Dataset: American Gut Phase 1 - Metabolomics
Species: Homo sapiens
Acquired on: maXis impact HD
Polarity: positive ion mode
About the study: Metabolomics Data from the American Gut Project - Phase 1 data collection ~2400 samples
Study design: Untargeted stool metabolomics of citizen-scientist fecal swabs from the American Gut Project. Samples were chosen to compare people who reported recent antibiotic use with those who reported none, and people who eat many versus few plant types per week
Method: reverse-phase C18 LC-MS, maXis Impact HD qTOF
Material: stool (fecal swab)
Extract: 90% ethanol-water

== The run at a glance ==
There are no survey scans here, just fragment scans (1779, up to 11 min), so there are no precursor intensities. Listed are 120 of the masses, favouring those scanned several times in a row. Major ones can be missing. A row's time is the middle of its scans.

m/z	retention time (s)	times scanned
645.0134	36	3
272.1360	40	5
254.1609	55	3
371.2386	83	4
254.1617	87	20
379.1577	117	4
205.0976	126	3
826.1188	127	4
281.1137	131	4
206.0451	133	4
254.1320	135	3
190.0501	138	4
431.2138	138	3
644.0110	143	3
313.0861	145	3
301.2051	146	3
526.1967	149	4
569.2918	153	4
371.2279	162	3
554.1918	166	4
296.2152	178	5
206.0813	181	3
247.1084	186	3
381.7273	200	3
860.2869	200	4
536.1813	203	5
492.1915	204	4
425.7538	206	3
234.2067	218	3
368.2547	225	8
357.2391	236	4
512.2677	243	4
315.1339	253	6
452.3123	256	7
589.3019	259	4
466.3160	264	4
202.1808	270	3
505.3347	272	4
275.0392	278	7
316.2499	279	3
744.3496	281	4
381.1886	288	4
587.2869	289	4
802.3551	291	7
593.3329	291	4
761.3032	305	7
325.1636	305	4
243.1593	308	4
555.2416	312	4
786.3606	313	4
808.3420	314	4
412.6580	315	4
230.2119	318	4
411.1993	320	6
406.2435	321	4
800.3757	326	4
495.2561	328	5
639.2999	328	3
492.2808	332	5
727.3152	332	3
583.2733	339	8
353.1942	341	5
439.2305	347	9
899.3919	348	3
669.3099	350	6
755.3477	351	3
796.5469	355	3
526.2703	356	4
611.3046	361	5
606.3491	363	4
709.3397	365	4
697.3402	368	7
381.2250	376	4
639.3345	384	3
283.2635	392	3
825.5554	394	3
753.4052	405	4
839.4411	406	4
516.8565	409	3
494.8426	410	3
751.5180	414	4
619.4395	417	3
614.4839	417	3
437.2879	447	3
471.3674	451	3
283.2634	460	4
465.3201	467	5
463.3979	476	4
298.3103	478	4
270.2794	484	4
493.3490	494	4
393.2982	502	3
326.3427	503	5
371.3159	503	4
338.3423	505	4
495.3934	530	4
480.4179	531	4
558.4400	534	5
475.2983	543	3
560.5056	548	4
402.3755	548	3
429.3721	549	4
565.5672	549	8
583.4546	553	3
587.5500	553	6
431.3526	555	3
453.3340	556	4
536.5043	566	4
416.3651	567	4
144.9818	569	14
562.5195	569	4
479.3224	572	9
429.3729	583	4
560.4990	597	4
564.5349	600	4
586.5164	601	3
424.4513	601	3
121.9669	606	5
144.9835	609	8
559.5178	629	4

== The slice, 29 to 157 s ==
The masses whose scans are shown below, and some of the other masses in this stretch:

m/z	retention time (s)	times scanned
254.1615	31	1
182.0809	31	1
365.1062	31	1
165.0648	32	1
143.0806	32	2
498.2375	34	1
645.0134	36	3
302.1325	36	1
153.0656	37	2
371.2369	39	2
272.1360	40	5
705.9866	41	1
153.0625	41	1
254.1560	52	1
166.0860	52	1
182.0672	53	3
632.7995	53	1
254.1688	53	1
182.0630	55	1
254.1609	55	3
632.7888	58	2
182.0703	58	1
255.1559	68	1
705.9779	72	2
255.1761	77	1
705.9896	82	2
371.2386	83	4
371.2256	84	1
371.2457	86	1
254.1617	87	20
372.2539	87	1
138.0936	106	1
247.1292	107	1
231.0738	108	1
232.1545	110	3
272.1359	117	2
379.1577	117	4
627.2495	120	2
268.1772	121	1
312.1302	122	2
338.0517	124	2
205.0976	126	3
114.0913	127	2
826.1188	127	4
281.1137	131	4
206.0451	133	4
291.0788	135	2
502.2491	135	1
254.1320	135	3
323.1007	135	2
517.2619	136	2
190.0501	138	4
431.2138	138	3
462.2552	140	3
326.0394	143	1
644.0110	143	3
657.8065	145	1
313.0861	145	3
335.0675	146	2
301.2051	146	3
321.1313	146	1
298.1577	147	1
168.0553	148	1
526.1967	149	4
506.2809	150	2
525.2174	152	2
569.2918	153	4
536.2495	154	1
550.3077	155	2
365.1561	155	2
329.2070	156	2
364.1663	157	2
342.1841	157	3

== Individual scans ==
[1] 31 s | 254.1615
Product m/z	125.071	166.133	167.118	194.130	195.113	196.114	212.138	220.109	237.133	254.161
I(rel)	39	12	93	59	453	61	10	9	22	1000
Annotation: Composition C11H20N5O2+; not identified further. (p = 1.00). Likely class: Carboxylic acids and derivatives.
Assigned peaks: 254.161: C11H20N5O2+ (precursor); 195.113: C10H15N2O2+ loss of CH5N3; 194.130: C10H16N3O+ loss of CH4N2O; 167.118: C9H15N2O+ loss of C2H5N3O; 125.071: C6H9N2O+

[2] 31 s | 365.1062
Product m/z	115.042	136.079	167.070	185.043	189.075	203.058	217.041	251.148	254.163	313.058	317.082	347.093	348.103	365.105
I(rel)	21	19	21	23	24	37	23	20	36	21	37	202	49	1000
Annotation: Composition C12H22NaO11+; not identified further. (p = 0.97).
Assigned peaks: 365.105: C12H22NaO11+ (precursor); 347.093: C12H20NaO10+ loss of H2O; 189.075: C8H13O5+; 185.043: C6H10NaO5+; 167.070: C9H11O3+

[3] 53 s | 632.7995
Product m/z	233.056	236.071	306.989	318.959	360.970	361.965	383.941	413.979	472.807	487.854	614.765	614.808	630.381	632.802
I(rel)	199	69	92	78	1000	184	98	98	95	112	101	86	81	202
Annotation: Likely inorganic or metal-containing ion. This scan alone may not settle the call. (p = 0.59)

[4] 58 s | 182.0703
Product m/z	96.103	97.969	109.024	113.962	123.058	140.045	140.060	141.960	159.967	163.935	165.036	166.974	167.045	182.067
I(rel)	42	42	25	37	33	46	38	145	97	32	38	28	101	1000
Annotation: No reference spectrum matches. No confident formula. Neutral losses: C2H2O to 140.060.

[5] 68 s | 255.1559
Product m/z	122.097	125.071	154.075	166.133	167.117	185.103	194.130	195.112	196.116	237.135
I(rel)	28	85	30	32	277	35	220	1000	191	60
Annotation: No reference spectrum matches. No confident formula.

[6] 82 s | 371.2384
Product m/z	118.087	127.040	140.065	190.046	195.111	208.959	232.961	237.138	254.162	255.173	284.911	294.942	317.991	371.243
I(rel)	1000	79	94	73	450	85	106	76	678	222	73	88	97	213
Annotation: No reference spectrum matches. No confident formula. Fragments with one fitting formula: 118.087 C5H12NO2+.

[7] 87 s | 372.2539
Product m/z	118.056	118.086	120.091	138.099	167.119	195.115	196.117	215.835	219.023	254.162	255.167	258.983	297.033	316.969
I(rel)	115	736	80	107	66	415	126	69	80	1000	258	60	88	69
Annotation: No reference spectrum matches. No confident formula. Fragments with one fitting formula: 167.119 C9H15N2O+, 118.086 C5H12NO2+.

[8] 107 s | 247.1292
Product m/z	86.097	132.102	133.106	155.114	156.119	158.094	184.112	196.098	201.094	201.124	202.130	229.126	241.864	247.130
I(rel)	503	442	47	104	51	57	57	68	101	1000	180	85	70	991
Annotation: Likely formula C10H18N2O5 ([M+H]+, ion C10H19N2O5+). (p = 0.96).
Candidates for C10H18N2O5 [M+H]+, with the chance of each: beta-Aspartylleucine, CC(C)CC(NC(=O)CC(N)C(=O)O)C(=O)O (17%); beta-Asp-Ile, CCC(C)C(NC(=O)CC(N)C(=O)O)C(=O)O (11%); Asp-Ile, CCC(C)C(NC(=O)C(N)CC(=O)O)C(=O)O (6%); aspartylleucine, CC(C)CC(NC(=O)C(N)CC(=O)O)C(=O)O (4%); none of these (62%)
Assigned peaks: 247.130: C10H19N2O5+ (precursor); 201.124: C9H17N2O3+ loss of CH2O2; 132.102: C6H14NO2+; 86.097: C5H12N+

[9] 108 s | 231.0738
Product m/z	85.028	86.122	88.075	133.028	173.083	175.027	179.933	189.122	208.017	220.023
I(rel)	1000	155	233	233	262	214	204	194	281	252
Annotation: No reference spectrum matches. No confident formula. Fragments with one fitting formula: 88.075 C4H10NO+, 85.028 C4H5O2+.

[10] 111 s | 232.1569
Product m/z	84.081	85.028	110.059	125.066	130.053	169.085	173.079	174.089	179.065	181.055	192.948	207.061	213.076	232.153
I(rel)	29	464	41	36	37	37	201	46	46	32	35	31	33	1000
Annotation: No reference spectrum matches. No confident formula. Fragments with one fitting formula: 84.081 C5H10N+.

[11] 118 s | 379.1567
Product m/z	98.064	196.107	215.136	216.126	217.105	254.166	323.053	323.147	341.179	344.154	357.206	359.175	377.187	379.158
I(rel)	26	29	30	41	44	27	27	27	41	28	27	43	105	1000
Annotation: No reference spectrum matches. No confident formula. Neutral losses: C6H10O5 to 217.105.

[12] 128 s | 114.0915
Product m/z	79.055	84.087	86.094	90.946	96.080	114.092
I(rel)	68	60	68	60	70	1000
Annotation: Likely formula C6H11NO ([M+H]+, ion C6H12NO+).

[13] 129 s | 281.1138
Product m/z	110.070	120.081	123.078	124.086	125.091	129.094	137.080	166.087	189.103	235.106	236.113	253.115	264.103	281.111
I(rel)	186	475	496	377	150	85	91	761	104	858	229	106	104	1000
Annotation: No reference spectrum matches. No confident formula. Fragments with one fitting formula: 120.081 C8H10N+. Commonly read as 120.081 (phenylalanine immonium), though other structures fit.

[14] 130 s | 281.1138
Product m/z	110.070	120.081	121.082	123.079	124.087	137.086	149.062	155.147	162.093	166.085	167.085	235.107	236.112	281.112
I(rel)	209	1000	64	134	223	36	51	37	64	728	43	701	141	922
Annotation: Likely formula C13H16N2O5 ([M+H]+, ion C13H17N2O5+). (p = 0.92). Likely class: Carboxylic acids and derivatives. This scan alone may not settle the call.
Assigned peaks: 281.112: C13H17N2O5+ (precursor); 235.107: C12H15N2O3+ loss of CH2O2; 120.081: C8H10N+

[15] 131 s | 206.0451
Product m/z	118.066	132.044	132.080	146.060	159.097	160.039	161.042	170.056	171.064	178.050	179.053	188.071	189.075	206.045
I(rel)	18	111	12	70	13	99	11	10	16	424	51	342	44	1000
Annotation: Likely xanthurenic acid, O=C(O)c1cc(O)c2cccc(O)c2n1 or a close isomer (C10H7NO4, [M+H]+). (p = 0.71). Likely class: Quinolines and derivatives.
Candidates for C10H7NO4 [M+H]+, with the chance of each: xanthurenic acid, O=C(O)c1cc(O)c2cccc(O)c2n1 (37%); none of these (63%)
Assigned peaks: 206.045: C10H8NO4+ (precursor); 178.050: C9H8NO3+ loss of CO; 160.039: C9H6NO2+ loss of CH2O2; 132.044: C8H6NO+ loss of C2H2O3; 118.066: C8H8N+ loss of C2O4

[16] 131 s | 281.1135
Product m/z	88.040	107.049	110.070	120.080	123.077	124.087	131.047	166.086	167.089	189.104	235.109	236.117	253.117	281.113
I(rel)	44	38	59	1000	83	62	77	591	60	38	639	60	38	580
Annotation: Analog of Glycyl-L-phenylalanine (NCC(=O)NC(Cc1ccccc1)C(=O)O); mass difference +58.0055, +C2H2O2. Likely C13H16N2O5, observed as [M+H]+. The formula is firmer than the structure.
Assigned peaks: 281.113: C13H17N2O5+ (precursor); 235.109: C12H15N2O3+ loss of CH2O2; 166.086: C9H12NO2+; 120.080: C8H10N+; 107.049: C7H7O+

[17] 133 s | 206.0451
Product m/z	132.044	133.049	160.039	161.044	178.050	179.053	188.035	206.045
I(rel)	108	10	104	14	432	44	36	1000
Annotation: [M+H]+ of C10H7NO4; best candidate, uncertain: xanthurenic acid, O=C(O)c1cc(O)c2cccc(O)c2n1. (p = 0.66). Likely class: Quinolines and derivatives.
Candidates for C10H7NO4 [M+H]+, with the chance of each: xanthurenic acid, O=C(O)c1cc(O)c2cccc(O)c2n1 (66%); 6-hydroxykynurenic acid, O=C(O)c1cc(=O)c2cc(O)ccc2[nH]1 (4%); none of these (30%)
Assigned peaks: 206.045: C10H8NO4+ (precursor); 188.035: C10H6NO3+ loss of H2O; 178.050: C9H8NO3+ loss of CO; 160.039: C9H6NO2+ loss of CH2O2; 132.044: C8H6NO+ loss of C2H2O3

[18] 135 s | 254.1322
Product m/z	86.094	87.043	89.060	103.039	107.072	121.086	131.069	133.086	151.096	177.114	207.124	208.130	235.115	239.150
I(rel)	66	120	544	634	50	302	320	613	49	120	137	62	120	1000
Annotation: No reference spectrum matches. No confident formula. Fragments with one fitting formula: 87.043 C4H7O2+.

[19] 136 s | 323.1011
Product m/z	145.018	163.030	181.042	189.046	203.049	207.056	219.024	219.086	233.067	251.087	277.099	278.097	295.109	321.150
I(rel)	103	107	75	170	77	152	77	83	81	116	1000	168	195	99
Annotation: Tentative composition C16H16N2NaO4+. This scan alone may not settle the call.

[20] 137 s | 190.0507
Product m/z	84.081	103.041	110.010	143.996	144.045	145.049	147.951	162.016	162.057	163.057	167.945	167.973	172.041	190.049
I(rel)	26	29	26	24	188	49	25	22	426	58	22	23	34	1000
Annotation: Composition C10H8NO3+; not identified further. This scan alone may not settle the call.

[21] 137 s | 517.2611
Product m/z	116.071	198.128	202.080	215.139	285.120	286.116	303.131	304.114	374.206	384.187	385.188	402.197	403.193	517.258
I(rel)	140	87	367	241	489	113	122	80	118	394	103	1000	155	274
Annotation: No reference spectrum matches. No confident formula. Fragments with one fitting formula: 116.071 C5H10NO2+.

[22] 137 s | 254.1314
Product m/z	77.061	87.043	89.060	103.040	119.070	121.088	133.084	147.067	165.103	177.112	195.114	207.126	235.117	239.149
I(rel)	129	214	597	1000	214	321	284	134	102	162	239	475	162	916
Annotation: Probably not a sample metabolite as such: magnesium adduct ion, MgC8H21N3O3Na+. (p = 0.52)

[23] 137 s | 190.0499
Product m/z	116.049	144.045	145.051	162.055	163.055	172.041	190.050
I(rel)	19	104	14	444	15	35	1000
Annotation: [M+H]+ of C10H7NO3, probably Kynurenic acid, O=C(O)c1cc(=O)c2ccccc2[nH]1. (p = 0.78). Likely class: Quinolines and derivatives.
Candidates for C10H7NO3 [M+H]+, with the chance of each: Kynurenic acid, O=C(O)c1cc(=O)c2ccccc2[nH]1 (78%); 8-hydroxy-2-quinolinecarboxylic acid, O=C(O)c1ccc2cccc(O)c2n1 (5%); none of these (17%)
Assigned peaks: 190.050: C10H8NO3+ (precursor); 162.055: C9H8NO2+ loss of CO; 144.045: C9H6NO+ loss of CH2O2; 116.049: C8H6N+ loss of C2H2O3

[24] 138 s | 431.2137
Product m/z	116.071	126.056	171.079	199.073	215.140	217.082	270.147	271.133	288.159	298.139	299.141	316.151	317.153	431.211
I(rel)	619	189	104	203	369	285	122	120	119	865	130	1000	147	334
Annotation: Likely formula C18H30N4O8 ([M+H]+, ion C18H31N4O8+). (p = 0.97). Likely class: Carboxylic acids and derivatives.
Assigned peaks: 431.211: C18H31N4O8+ (precursor); 316.151: C13H22N3O6+; 298.139: C13H20N3O5+; 288.159: C17H22NO3+; 217.082: C8H13N2O5+; 215.140: C10H19N2O3+; 199.073: C8H11N2O4+; 171.079: C10H9N3+•; 116.071: C5H10NO2+

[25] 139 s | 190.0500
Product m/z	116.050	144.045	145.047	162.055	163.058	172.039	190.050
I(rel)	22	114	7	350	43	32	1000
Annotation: Composition C10H8NO3+; not identified further. (p = 1.00). Likely class: Quinolines and derivatives.
Assigned peaks: 190.050: C10H8NO3+ (precursor); 172.039: C10H6NO2+ loss of H2O; 162.055: C9H8NO2+ loss of CO; 144.045: C9H6NO+ loss of CH2O2; 116.050: C8H6N+ loss of C2H2O3

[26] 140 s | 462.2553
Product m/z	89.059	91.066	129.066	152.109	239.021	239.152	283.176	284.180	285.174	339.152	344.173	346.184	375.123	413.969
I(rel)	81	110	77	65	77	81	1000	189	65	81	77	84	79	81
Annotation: Likely formula C18H36O12 ([M+NH4]+, ion C18H40NO12+). (p = 0.90). Likely class: Organooxygen compounds. This scan alone may not settle the call.
Candidates for C18H36O12 [M+NH4]+, with the chance of each: OCCOCCOCCOCCOCCOCCOC1OC(CO)C(O)C(O)C1O (in silico) (17%); none of these (83%)
Assigned peaks: 283.176: C12H27O7+; 89.059: C4H9O2+

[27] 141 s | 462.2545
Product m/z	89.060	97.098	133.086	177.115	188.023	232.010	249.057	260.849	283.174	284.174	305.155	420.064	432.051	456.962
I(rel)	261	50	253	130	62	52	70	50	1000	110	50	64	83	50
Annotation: Tentative composition C18H40NO12+. Another ion of the same compound would help confirm this. (p = 0.58).
Assigned peaks: 283.174: C12H27O7+; 177.115: C11H15NO+•; 89.060: C4H9O2+

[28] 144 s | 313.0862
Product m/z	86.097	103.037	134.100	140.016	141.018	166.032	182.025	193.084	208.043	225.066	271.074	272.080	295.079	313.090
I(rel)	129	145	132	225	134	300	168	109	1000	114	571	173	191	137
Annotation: Tentative composition C13H17N2O5S+. (p = 0.58).
Candidates for C13H16N2O5S [M+H]+, with the chance of each: Acetaminophen mercapturate, CC(=O)Nc1ccc(O)c(SCC(NC(C)=O)C(=O)O)c1 (38%); none of these (62%)
Assigned peaks: 271.074: C11H15N2O4S+ loss of C2H2O; 225.066: C13H9N2O2+; 208.043: C10H10NO2S+; 166.032: C8H8NOS+; 141.018: C6H5O4+; 140.016: C6H6NOS+; 86.097: C5H12N+

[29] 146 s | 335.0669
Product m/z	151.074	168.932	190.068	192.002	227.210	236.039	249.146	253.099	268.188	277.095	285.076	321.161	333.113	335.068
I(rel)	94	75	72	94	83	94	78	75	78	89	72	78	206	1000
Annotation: Composition C13H16N2NaO5S+; not identified further. Another ion of the same compound would help confirm this.

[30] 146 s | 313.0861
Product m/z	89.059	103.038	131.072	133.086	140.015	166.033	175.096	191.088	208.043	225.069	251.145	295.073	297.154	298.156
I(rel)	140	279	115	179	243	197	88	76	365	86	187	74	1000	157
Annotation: Composition C13H17N2O5S+; not identified further.

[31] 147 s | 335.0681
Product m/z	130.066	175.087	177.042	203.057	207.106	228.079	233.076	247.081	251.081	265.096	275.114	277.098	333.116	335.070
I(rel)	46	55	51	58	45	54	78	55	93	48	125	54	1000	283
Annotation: Composition C13H16N2NaO5S+; not identified further. Another ion of the same compound would help confirm this.

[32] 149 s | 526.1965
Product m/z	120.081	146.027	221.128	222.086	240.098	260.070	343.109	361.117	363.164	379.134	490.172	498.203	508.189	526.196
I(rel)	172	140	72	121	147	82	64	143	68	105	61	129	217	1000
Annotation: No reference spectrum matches. No confident formula. Neutral losses: CO to 498.203. Fragments with one fitting formula: 120.081 C8H10N+. Commonly read as 120.081 (phenylalanine immonium), though other structures fit.

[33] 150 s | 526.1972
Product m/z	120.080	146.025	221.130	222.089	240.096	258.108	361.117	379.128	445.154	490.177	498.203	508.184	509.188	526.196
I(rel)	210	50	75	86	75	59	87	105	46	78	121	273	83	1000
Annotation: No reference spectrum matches. No confident formula. Neutral losses: CO to 498.203, 2 H2O to 490.177. Fragments with one fitting formula: 120.080 C8H10N+. Commonly read as 120.080 (phenylalanine immonium), though other structures fit.

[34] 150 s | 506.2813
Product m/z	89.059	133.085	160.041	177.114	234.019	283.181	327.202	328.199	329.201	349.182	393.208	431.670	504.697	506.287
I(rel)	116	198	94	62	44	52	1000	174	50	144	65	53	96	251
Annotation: Likely formula C20H40O13 ([M+NH4]+, ion C20H44NO13+). (p = 0.87). Likely class: Organooxygen compounds. This scan alone may not settle the call.
Candidates for C20H40O13 [M+NH4]+, with the chance of each: OCCOCCOCCOCCOCCOCCOCCOC1OC(CO)C(O)C(O)C1O (in silico) (16%); none of these (84%)
Assigned peaks: 506.287: C20H44NO13+ (precursor); 327.202: C14H31O8+

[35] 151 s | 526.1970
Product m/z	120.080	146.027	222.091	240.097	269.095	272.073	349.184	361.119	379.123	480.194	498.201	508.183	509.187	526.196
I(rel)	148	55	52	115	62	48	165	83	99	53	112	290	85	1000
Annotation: Tentative composition C30H28N3O6+. (p = 0.57).
Assigned peaks: 526.196: C30H28N3O6+ (precursor); 498.201: C29H28N3O5+ loss of CO; 480.194: C29H26N3O4+ loss of CH2O2; 379.123: C28H15N2+; 361.119: C21H17N2O4+; 349.184: C26H23N+•; 240.097: C10H14N3O4+; 222.091: C15H12NO+; 120.080: C8H10N+

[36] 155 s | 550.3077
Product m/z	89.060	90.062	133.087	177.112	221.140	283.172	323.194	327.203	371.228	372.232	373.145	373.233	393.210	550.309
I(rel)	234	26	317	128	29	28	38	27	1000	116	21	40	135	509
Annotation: Likely formula C22H44O14 ([M+NH4]+, ion C22H48NO14+). (p = 0.92). Likely class: Organooxygen compounds.
Candidates for C22H44O14 [M+NH4]+, with the chance of each: OCCOCCOCCOCCOCCOCCOCCOCCOC1OC(CO)C(O)C(O)C1O (in silico) (20%); none of these (80%)
Assigned peaks: 550.309: C22H48NO14+ (precursor); 371.228: C16H35O9+; 177.112: C8H17O4+; 89.060: C4H9O2+

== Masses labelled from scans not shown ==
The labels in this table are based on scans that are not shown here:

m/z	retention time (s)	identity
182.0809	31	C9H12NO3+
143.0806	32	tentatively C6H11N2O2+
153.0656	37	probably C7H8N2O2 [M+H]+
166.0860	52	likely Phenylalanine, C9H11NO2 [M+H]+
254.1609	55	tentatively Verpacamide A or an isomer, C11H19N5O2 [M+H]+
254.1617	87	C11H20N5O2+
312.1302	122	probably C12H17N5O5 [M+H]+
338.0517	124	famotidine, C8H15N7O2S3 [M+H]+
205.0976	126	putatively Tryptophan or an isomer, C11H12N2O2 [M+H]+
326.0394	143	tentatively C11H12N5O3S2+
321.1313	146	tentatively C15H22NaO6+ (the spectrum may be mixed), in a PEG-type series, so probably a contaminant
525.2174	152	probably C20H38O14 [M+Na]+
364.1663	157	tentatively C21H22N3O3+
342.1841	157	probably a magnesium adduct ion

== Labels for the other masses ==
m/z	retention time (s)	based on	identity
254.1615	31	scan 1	C11H20N5O2+
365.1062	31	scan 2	C12H22NaO11+
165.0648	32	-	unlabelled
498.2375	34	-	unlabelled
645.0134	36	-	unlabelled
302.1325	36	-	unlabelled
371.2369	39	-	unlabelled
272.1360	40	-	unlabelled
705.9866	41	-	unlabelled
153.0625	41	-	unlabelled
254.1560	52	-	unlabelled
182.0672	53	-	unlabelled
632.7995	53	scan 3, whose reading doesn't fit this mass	unlabelled
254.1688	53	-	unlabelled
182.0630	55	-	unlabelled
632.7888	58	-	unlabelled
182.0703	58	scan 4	unlabelled
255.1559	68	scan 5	unlabelled
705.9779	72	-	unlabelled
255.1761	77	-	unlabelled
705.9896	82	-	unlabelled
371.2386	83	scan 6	unlabelled
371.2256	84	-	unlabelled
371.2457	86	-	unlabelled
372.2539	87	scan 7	unlabelled
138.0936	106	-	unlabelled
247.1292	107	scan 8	probably C10H18N2O5 [M+H]+
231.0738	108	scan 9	unlabelled
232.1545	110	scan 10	unlabelled
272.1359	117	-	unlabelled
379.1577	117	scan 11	unlabelled
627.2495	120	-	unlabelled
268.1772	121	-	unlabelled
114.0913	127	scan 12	probably C6H11NO [M+H]+
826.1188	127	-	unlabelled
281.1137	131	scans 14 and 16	probably C13H16N2O5 [M+H]+
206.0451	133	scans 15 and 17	likely xanthurenic acid or an isomer, C10H7NO4 [M+H]+
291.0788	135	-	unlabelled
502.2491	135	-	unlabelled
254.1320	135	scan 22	probably a magnesium adduct ion
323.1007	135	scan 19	tentatively C16H16N2NaO4+
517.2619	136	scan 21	unlabelled
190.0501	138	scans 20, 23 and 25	likely Kynurenic acid, C10H7NO3 [M+H]+
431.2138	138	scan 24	probably C18H30N4O8 [M+H]+
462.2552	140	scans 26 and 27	probably C18H36O12 [M+NH4]+, in a PEG-type series, so probably a contaminant
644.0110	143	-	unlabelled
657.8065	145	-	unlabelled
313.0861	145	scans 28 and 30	tentatively C13H17N2O5S+
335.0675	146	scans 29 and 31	probably C13H16N2NaO5S+
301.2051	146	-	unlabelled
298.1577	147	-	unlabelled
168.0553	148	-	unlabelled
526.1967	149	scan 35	tentatively C30H28N3O6+
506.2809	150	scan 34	probably C20H40O13 [M+NH4]+, in a PEG-type series, so probably a contaminant
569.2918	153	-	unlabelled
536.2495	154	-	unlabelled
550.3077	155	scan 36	probably C22H44O14 [M+NH4]+, in a PEG-type series, so probably a contaminant
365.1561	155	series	probably an ethoxylated polymer, in a series with steps of C2H4O
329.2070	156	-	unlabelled